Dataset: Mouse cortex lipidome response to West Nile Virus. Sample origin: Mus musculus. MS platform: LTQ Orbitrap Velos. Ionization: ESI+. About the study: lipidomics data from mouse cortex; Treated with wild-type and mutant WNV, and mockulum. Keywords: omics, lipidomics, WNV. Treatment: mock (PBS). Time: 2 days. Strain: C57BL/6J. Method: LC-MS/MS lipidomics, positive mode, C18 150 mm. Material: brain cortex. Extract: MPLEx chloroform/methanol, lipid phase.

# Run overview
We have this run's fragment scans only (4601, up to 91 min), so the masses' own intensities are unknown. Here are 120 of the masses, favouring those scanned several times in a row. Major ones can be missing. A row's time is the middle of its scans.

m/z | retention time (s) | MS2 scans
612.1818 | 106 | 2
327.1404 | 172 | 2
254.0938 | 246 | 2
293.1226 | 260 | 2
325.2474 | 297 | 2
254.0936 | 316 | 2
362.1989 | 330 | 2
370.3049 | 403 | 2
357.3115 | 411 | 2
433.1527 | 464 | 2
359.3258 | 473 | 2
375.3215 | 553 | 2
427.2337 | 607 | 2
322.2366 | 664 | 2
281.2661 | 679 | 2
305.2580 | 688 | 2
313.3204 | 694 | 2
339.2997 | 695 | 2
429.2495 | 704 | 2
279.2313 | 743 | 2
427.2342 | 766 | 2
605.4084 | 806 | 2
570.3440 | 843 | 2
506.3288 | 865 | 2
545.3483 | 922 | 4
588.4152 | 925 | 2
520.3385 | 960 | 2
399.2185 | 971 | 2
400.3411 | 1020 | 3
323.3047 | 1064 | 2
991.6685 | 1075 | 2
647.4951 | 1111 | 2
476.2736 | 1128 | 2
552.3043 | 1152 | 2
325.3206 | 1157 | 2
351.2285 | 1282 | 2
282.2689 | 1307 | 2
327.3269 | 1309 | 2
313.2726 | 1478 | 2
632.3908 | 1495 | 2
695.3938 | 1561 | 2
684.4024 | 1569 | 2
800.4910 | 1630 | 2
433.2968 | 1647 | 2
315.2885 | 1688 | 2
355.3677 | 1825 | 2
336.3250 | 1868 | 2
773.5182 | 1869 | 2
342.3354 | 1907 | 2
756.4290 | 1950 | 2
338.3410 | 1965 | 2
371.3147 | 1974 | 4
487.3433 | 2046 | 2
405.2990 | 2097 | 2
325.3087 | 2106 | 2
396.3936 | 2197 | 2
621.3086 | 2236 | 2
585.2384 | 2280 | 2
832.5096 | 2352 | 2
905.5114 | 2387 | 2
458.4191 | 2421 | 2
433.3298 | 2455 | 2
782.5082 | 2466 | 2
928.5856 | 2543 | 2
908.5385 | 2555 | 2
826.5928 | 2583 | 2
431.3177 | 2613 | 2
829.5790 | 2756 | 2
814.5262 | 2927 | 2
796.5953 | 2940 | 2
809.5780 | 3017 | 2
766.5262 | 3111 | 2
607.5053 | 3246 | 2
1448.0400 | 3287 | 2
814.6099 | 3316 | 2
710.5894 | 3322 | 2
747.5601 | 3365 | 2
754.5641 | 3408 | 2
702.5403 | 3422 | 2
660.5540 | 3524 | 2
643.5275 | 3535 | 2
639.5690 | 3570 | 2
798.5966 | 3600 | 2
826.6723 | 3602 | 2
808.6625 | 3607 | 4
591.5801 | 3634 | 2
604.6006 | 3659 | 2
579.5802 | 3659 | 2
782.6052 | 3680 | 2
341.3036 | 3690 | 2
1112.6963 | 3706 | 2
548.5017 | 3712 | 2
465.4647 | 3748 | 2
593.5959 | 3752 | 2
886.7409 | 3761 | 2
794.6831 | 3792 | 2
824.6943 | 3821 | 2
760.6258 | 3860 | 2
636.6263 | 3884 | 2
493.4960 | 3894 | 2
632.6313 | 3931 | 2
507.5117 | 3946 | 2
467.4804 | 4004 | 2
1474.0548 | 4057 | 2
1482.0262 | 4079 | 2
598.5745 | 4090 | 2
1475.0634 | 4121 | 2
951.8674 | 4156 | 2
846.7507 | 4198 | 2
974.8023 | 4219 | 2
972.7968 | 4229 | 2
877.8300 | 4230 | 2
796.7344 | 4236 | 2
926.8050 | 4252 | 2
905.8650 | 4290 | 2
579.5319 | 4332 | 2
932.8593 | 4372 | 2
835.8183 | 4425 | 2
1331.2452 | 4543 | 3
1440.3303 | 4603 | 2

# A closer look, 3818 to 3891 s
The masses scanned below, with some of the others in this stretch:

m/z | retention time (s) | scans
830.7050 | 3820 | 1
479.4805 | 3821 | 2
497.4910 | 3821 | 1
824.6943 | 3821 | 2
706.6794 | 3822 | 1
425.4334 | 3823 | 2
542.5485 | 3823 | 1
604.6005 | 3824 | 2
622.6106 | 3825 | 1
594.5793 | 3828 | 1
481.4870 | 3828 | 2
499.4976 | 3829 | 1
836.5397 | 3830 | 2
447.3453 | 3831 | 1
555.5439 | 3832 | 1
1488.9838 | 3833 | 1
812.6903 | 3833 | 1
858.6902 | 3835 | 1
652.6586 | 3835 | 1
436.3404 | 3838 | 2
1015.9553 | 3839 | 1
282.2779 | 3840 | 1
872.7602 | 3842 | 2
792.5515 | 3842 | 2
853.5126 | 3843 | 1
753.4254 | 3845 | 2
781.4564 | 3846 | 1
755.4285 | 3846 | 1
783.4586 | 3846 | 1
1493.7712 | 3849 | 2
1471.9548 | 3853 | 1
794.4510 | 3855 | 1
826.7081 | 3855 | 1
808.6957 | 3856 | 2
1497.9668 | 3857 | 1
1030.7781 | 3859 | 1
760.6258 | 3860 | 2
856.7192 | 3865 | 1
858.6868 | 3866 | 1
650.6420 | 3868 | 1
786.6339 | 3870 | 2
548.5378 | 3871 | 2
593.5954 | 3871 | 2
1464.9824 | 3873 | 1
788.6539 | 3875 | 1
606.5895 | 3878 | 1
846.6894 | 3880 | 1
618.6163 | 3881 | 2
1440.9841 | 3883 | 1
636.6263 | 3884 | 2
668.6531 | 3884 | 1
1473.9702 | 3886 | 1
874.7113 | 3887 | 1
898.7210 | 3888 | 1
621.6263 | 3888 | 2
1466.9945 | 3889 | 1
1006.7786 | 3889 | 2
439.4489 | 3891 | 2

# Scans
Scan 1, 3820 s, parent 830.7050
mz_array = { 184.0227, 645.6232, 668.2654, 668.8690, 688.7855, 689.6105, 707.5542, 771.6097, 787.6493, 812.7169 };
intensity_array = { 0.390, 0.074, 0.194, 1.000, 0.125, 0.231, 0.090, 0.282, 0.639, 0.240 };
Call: Best ion formula, uncertain: C48H96NO9+. A better scan would help confirm this.

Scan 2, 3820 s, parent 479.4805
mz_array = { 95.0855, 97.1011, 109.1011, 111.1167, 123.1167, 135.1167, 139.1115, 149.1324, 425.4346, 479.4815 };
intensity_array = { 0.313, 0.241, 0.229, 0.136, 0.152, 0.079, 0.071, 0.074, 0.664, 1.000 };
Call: Best ion formula, uncertain: C32H63O2+.
Peak assignments: 95.0855 = C7H11+ | 97.1011 = C7H13+ | 109.1011 = C8H13+ | 111.1167 = C8H15+ | 123.1167 = C9H15+ | 135.1167 = C10H15+ | 139.1115 = C9H15O+ | 149.1324 = C11H17+ | 425.4346 = C28H57O2+ | 479.4815 = C32H63O2+ precursor

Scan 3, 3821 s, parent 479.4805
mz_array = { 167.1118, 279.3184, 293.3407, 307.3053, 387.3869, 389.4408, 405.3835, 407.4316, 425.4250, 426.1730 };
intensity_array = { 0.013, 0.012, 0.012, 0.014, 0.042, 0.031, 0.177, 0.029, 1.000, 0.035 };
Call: Best ion formula, uncertain: C32H63O2+. A better scan would help confirm this. Some main peaks are unassigned, so the spectrum may be mixed.

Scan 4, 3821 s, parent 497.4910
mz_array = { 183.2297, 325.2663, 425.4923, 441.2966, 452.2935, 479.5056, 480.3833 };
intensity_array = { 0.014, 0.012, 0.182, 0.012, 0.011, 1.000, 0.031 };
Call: Best ion formula, uncertain: C32H65O3+. A better scan would help confirm this. Some main peaks are unassigned, so the spectrum may be mixed.

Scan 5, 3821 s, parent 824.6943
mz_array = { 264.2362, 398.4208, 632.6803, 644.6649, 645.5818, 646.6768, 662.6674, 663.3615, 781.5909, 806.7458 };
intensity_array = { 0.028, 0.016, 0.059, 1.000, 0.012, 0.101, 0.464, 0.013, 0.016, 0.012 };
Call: Ion formula C49H94NO8+; adduct and structure open. A better scan would help confirm this.

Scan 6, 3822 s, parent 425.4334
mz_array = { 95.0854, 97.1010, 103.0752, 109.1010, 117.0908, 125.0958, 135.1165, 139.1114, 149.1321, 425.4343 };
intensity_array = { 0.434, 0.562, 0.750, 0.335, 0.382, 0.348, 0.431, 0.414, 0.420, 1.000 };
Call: Ion formula C28H57O2+; adduct and structure open.
Peak assignments: 95.0854 = C7H11+ | 97.1010 = C7H13+ | 103.0752 = C5H11O2+ | 109.1010 = C8H13+ | 117.0908 = C6H13O2+ | 125.0958 = C8H13O+ | 135.1165 = C10H15+ | 139.1114 = C9H15O+ | 149.1321 = C11H17+ | 425.4343 = C28H57O2+ precursor

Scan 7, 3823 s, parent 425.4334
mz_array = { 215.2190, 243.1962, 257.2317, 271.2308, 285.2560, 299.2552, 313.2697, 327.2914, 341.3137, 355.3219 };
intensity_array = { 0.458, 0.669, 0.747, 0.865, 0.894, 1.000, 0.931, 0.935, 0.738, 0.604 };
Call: Best ion formula, uncertain: C28H57O2+. Some main peaks are unassigned, so the spectrum may be mixed.

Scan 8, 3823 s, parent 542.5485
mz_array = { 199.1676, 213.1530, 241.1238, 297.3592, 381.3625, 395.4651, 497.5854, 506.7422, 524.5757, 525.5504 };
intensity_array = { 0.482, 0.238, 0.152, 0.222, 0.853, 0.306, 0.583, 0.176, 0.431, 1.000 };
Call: Best ion formula, uncertain: C34H72NO3+.

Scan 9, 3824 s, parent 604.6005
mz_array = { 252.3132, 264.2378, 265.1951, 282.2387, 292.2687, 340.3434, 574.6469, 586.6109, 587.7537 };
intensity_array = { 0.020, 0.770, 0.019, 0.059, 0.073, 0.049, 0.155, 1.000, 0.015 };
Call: Best ion formula, uncertain: C40H78NO2+. A better scan would help confirm this. Some main peaks are unassigned, so the spectrum may be mixed.

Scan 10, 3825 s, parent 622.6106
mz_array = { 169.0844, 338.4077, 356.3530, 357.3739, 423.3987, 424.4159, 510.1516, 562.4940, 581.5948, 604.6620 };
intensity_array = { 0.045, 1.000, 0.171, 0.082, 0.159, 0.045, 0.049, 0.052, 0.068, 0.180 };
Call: Best ion formula, uncertain: C40H80NO3+. Some main peaks are unassigned, so the spectrum may be mixed.

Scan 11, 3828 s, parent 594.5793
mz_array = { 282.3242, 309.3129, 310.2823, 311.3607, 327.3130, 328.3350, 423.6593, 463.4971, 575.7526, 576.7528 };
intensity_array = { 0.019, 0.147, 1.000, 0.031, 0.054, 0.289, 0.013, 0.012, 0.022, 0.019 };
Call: Best ion formula, uncertain: C38H76NO3+. A better scan would help confirm this. Some main peaks are unassigned, so the spectrum may be mixed.

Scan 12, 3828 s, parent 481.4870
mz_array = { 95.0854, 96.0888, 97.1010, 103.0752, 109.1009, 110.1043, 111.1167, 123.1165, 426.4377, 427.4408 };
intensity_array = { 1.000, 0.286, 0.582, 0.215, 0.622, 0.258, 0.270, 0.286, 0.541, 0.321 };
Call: Fragments with one fitting formula: 123.1165 C9H15+, 111.1167 C8H15+, 109.1009 C8H13+, 103.0752 C5H11O2+, 97.1010 C7H13+, 95.0854 C7H11+. Formula: undetermined. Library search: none.

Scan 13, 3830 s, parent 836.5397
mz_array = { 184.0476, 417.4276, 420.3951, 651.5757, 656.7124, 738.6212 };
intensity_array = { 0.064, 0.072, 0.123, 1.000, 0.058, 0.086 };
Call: Ion formula C46H79NO10P+; adduct and structure open. A better scan would help confirm this.

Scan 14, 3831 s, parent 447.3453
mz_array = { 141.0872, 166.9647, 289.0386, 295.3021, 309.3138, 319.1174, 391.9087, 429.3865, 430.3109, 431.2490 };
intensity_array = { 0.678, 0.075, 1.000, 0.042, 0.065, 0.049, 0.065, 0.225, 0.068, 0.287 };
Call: Best ion formula, uncertain: C28H47O4+. Some main peaks are unassigned, so the spectrum may be mixed.

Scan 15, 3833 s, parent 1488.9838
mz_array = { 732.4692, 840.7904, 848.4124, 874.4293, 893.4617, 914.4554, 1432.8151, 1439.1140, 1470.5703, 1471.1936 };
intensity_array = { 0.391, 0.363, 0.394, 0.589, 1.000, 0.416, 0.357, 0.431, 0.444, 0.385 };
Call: Best ion formula, uncertain: C83H144NO17P2+. Some main peaks are unassigned, so the spectrum may be mixed.

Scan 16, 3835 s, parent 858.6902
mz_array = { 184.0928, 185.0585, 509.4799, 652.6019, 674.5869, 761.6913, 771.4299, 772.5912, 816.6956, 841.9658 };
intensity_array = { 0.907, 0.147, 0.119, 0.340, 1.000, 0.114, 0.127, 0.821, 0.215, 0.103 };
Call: Best ion formula, uncertain: C49H97NO8P+. A better scan would help confirm this.

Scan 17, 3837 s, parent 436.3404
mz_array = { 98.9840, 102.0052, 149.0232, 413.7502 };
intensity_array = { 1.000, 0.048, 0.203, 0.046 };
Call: Best ion formula, uncertain: C26H46NO4+. Some main peaks are unassigned, so the spectrum may be mixed.

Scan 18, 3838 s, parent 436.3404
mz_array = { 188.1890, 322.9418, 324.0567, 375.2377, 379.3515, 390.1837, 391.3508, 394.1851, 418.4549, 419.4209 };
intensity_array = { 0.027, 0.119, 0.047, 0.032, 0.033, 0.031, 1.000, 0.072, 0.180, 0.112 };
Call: Best ion formula, uncertain: C26H46NO4+. Some main peaks are unassigned, so the spectrum may be mixed.

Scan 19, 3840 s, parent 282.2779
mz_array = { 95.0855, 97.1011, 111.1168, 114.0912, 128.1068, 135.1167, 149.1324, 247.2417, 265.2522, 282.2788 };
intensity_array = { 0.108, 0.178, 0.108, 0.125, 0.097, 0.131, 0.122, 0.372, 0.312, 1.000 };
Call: Tentatively the lipid FA 18:1 amide (C18H35NO, [M+H]+).
Peak assignments: 95.0855 = C7H11+ | 97.1011 = C7H13+ | 111.1168 = C8H15+ | 114.0912 = C6H12NO+ | 128.1068 = C7H14NO+ | 135.1167 = C10H15+ | 149.1324 = C11H17+ | 247.2417 = C18H31+ | 265.2522 = C18H33O+ | 282.2788 = C18H36NO+ precursor

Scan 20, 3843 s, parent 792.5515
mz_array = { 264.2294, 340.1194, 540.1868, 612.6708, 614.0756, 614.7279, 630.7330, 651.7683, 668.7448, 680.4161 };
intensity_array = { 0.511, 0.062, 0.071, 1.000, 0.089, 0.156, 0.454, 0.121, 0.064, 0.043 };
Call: Best ion formula, uncertain: C45H79NO8P+. Some main peaks are unassigned, so the spectrum may be mixed.

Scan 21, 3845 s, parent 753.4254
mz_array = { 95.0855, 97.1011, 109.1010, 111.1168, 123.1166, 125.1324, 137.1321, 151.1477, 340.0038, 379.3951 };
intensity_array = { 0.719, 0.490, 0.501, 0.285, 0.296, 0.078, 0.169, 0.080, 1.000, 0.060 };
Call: Fragments with one fitting formula: 151.1477 C11H19+, 137.1321 C10H17+, 125.1324 C9H17+, 123.1166 C9H15+, 111.1168 C8H15+, 109.1010 C8H13+, 97.1011 C7H13+, 95.0855 C7H11+. Formula: undetermined. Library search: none.

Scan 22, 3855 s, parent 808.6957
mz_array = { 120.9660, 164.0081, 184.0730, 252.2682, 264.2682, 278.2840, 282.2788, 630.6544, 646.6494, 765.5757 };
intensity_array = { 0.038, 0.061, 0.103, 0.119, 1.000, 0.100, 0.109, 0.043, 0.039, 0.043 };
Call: Ion C49H94NO7+, likely [M+H-H2O]+ of C49H95NO8; structure open.
Peak assignments: 252.2682 = C17H34N+ | 264.2682 = C18H34N+ | 278.2840 = C19H36N+ | 282.2788 = C18H36NO+ | 630.6544 = C43H84NO+

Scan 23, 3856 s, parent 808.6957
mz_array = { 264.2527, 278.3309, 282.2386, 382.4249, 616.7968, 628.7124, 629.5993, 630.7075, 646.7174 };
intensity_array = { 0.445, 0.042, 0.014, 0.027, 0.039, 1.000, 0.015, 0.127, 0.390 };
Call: Ion formula C49H94NO7+; adduct and structure open. A better scan would help confirm this.

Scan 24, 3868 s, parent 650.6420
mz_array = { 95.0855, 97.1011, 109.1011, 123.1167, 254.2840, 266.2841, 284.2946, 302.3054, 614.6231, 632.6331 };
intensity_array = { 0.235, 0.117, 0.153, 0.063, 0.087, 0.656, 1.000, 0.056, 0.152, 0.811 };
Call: Ion formula C42H84NO3+; adduct and structure open. Class: Sphingolipids.
Peak assignments: 95.0855 = C7H11+ | 97.1011 = C7H13+ | 109.1011 = C8H13+ | 123.1167 = C9H15+ | 254.2840 = C17H36N+ | 266.2841 = C18H36N+ | 284.2946 = C18H38NO+ | 302.3054 = C18H40NO2+ | 614.6231 = C42H80NO+ | 632.6331 = C42H82NO2+

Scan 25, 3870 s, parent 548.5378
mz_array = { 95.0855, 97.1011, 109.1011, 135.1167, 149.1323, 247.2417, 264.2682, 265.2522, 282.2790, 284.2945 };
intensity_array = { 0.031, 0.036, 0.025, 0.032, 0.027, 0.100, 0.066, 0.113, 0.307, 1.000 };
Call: Ion formula C36H70NO2+; adduct and structure open. Class: Fatty Acyls.
Peak assignments: 247.2417 = C18H31+ | 264.2682 = C18H34N+ | 265.2522 = C18H33O+ | 282.2790 = C18H36NO+ | 284.2945 = C18H38NO+

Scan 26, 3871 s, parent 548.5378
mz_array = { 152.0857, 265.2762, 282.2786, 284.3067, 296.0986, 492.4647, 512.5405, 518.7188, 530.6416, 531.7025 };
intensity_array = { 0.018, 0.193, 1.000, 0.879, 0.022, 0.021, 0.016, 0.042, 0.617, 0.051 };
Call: Best ion formula, uncertain: C36H70NO2+.
Peak assignments: 282.2786 = C18H36NO+

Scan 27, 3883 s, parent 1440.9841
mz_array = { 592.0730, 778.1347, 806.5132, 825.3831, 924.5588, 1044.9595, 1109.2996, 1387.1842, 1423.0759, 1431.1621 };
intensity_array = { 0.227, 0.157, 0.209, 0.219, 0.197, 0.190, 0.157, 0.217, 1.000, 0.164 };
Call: Best ion formula, uncertain: C79H144NO17P2+. Some main peaks are unassigned, so the spectrum may be mixed.

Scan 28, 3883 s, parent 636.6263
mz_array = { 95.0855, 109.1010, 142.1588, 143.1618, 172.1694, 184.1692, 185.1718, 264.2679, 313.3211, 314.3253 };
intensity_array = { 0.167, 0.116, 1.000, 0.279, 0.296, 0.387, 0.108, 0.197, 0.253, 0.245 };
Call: Probably Cer 41:1;O2, C41H81NO3, as [M+H]+.
Peak assignments: 95.0855 = C7H11+ | 109.1010 = C8H13+ | 142.1588 = C9H20N+ | 172.1694 = C10H22NO+ | 184.1692 = C11H22NO+ | 264.2679 = C18H34N+

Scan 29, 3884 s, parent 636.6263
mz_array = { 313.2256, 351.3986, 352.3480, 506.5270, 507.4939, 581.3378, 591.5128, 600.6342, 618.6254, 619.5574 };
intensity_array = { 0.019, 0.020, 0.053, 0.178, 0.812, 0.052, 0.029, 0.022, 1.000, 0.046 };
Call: Best ion formula, uncertain: C41H82NO3+. Some main peaks are unassigned, so the spectrum may be mixed.

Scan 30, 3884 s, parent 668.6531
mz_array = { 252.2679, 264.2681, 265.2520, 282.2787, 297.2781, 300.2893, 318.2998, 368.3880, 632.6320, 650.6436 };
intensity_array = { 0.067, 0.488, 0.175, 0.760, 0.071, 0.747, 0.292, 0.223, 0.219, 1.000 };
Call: Probably Cer 42:0;O3, C42H85NO4, as [M+H]+.
Peak assignments: 252.2679 = C17H34N+ | 264.2681 = C18H34N+ | 265.2520 = C18H33O+ | 282.2787 = C18H36NO+ | 297.2781 = C19H37O2+ | 300.2893 = C18H38NO2+ | 318.2998 = C18H40NO3+ | 368.3880 = C24H50NO+ | 632.6320 = C42H82NO2+ | 650.6436 = C42H84NO3+

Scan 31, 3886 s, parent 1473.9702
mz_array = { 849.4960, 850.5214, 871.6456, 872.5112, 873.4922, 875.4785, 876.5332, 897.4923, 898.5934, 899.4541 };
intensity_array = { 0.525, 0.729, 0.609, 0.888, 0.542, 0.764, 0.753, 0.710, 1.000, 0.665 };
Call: Best ion formula, uncertain: C81H144NaO17P2+. A better scan would help confirm this. Some main peaks are unassigned, so the spectrum may be mixed.

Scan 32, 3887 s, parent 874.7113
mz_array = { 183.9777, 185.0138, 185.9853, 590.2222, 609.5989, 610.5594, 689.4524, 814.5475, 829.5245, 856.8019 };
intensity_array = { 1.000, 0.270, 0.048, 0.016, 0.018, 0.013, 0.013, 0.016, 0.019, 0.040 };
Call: Best ion formula, uncertain: C50H99NO8P+. What was isolated is the M+2 isotope of that ion.

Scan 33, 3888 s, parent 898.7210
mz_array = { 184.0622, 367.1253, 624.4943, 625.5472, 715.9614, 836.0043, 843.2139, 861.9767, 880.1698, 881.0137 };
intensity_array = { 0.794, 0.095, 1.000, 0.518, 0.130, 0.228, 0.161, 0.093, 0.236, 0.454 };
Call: Best ion formula, uncertain: C52H101NO8P+. A better scan would help confirm this.

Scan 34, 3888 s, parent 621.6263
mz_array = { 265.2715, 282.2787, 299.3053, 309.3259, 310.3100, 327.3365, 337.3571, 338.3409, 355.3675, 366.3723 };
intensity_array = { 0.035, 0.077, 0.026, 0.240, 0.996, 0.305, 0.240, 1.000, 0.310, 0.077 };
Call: Ion C40H81N2O2+, likely [M+H]+ of C40H80N2O2; structure open.
Peak assignments: 282.2787 = C18H36NO+ | 309.3259 = C20H41N2+ | 310.3100 = C20H40NO+ | 327.3365 = C20H43N2O+ | 337.3571 = C22H45N2+ | 338.3409 = C22H44NO+ | 355.3675 = C22H47N2O+ | 366.3723 = C24H48NO+
Ranked candidates for C40H80N2O2 [M+H]+: CCCCCCCCCCCCCCCCCCCC(=O)NCCNC(=O)CCCCCCCCCCCCCCCCC (in silico): 0.21 | not listed: 0.79

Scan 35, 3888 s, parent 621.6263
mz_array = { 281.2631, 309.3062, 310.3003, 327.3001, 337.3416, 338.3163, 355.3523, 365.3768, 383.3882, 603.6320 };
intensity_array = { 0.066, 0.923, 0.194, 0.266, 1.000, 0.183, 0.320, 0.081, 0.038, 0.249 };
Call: Ion formula C40H81N2O2+; adduct and structure open. A better scan would help confirm this. Some main peaks are unassigned, so the spectrum may be mixed.

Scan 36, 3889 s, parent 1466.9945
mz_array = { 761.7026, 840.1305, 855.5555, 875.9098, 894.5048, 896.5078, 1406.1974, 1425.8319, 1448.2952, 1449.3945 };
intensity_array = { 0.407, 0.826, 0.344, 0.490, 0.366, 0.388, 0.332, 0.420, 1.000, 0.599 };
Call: Best ion formula, uncertain: C81H144NO17P2+. What was isolated is the M+2 isotope of that ion.

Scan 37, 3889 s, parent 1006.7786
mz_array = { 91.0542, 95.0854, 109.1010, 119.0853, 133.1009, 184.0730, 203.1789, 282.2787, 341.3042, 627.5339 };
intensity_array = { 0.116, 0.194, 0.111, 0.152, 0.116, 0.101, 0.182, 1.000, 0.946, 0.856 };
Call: Best ion formula, uncertain: C59H109NO9P+.
Peak assignments: 91.0542 = C7H7+ | 95.0854 = C7H11+ | 109.1010 = C8H13+ | 119.0853 = C9H11+ | 133.1009 = C10H13+ | 184.0730 = C5H15NO4P+ | 203.1789 = C15H23+ | 282.2787 = C18H36NO+ | 341.3042 = C21H41O3+ | 627.5339 = C41H71O4+
Ranked candidates for C59H108NO9P [M+H]+: CCCCCC=CCC=CCC=CCC=CCCCC(=O)OC(COC(=O)CCCCCCCCCCCCCCCCC)COP(=O)(O)OCCNC(=O)CCCCCCCCCCCCCCC: 0.25 | CCCCCC=CCC=CCC=CCC=CCCCC(=O)OCC(COP(=O)(O)OCCNC(=O)CCCCCCCCCCCCCCC)OC(=O)CCCCCCCCCCCCCCCCC: 0.20 | not listed: 0.55

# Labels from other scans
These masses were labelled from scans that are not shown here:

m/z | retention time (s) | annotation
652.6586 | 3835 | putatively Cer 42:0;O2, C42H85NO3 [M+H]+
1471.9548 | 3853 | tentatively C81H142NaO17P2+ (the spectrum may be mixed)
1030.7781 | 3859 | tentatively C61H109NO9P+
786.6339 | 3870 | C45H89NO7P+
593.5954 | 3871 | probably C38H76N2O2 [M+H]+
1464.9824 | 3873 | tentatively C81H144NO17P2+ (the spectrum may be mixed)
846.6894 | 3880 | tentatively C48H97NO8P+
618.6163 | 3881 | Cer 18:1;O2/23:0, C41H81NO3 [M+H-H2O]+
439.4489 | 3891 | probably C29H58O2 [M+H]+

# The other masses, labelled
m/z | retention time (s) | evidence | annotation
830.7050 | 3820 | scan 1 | tentatively C48H96NO9+
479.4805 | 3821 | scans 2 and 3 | tentatively C32H63O2+
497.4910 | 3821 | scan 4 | tentatively C32H65O3+ (the spectrum may be mixed)
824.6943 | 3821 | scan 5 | probably C49H94NO8+
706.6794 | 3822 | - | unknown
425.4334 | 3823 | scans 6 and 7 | C28H57O2+
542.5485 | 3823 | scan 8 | tentatively C34H72NO3+
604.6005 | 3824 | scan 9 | tentatively C40H78NO2+ (the spectrum may be mixed)
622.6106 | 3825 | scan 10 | tentatively C40H80NO3+ (the spectrum may be mixed)
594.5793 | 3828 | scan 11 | tentatively C38H76NO3+ (the spectrum may be mixed)
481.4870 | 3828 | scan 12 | unknown
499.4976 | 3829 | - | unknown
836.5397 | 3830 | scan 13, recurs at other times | probably C46H79NO10P+ (perhaps background, or a peak's tail)
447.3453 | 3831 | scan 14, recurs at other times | tentatively C28H47O4+ (the spectrum may be mixed) (perhaps background, or a peak's tail)
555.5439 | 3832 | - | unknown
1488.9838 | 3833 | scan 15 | tentatively C83H144NO17P2+ (the spectrum may be mixed)
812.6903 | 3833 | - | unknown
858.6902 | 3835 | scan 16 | tentatively C49H97NO8P+
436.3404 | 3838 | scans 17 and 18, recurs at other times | tentatively C26H46NO4+ (the spectrum may be mixed) (perhaps background, or a peak's tail)
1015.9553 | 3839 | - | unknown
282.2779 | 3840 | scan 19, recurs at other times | tentatively FA 18:1 amide, C18H35NO [M+H]+, usually a lab contaminant (perhaps background, or a peak's tail)
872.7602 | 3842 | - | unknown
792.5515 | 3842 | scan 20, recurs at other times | tentatively C45H79NO8P+ (the spectrum may be mixed) (perhaps background, or a peak's tail)
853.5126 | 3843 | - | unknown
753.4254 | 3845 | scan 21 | unknown
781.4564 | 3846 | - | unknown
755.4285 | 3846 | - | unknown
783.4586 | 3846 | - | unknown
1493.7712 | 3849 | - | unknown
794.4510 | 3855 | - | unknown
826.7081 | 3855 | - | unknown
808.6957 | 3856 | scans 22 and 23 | probably C49H95NO8 [M+H-H2O]+
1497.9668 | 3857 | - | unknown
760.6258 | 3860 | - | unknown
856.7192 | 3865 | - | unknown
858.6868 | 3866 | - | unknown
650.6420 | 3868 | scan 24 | C42H84NO3+
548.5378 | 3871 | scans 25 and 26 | C36H70NO2+
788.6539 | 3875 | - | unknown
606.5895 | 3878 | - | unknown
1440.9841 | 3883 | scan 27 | tentatively C79H144NO17P2+ (the spectrum may be mixed)
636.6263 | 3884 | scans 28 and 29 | likely Cer 41:1;O2, C41H81NO3 [M+H]+
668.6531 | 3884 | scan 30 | likely Cer 42:0;O3, C42H85NO4 [M+H]+
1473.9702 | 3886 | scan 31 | tentatively C81H144NaO17P2+ (the spectrum may be mixed)
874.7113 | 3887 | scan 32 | perhaps an isotope peak of C50H99NO8P+
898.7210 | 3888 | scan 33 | tentatively C52H101NO8P+
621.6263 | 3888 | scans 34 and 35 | probably C40H80N2O2 [M+H]+
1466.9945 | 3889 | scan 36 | perhaps an isotope peak of C81H144NO17P2+
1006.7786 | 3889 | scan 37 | tentatively C59H109NO9P+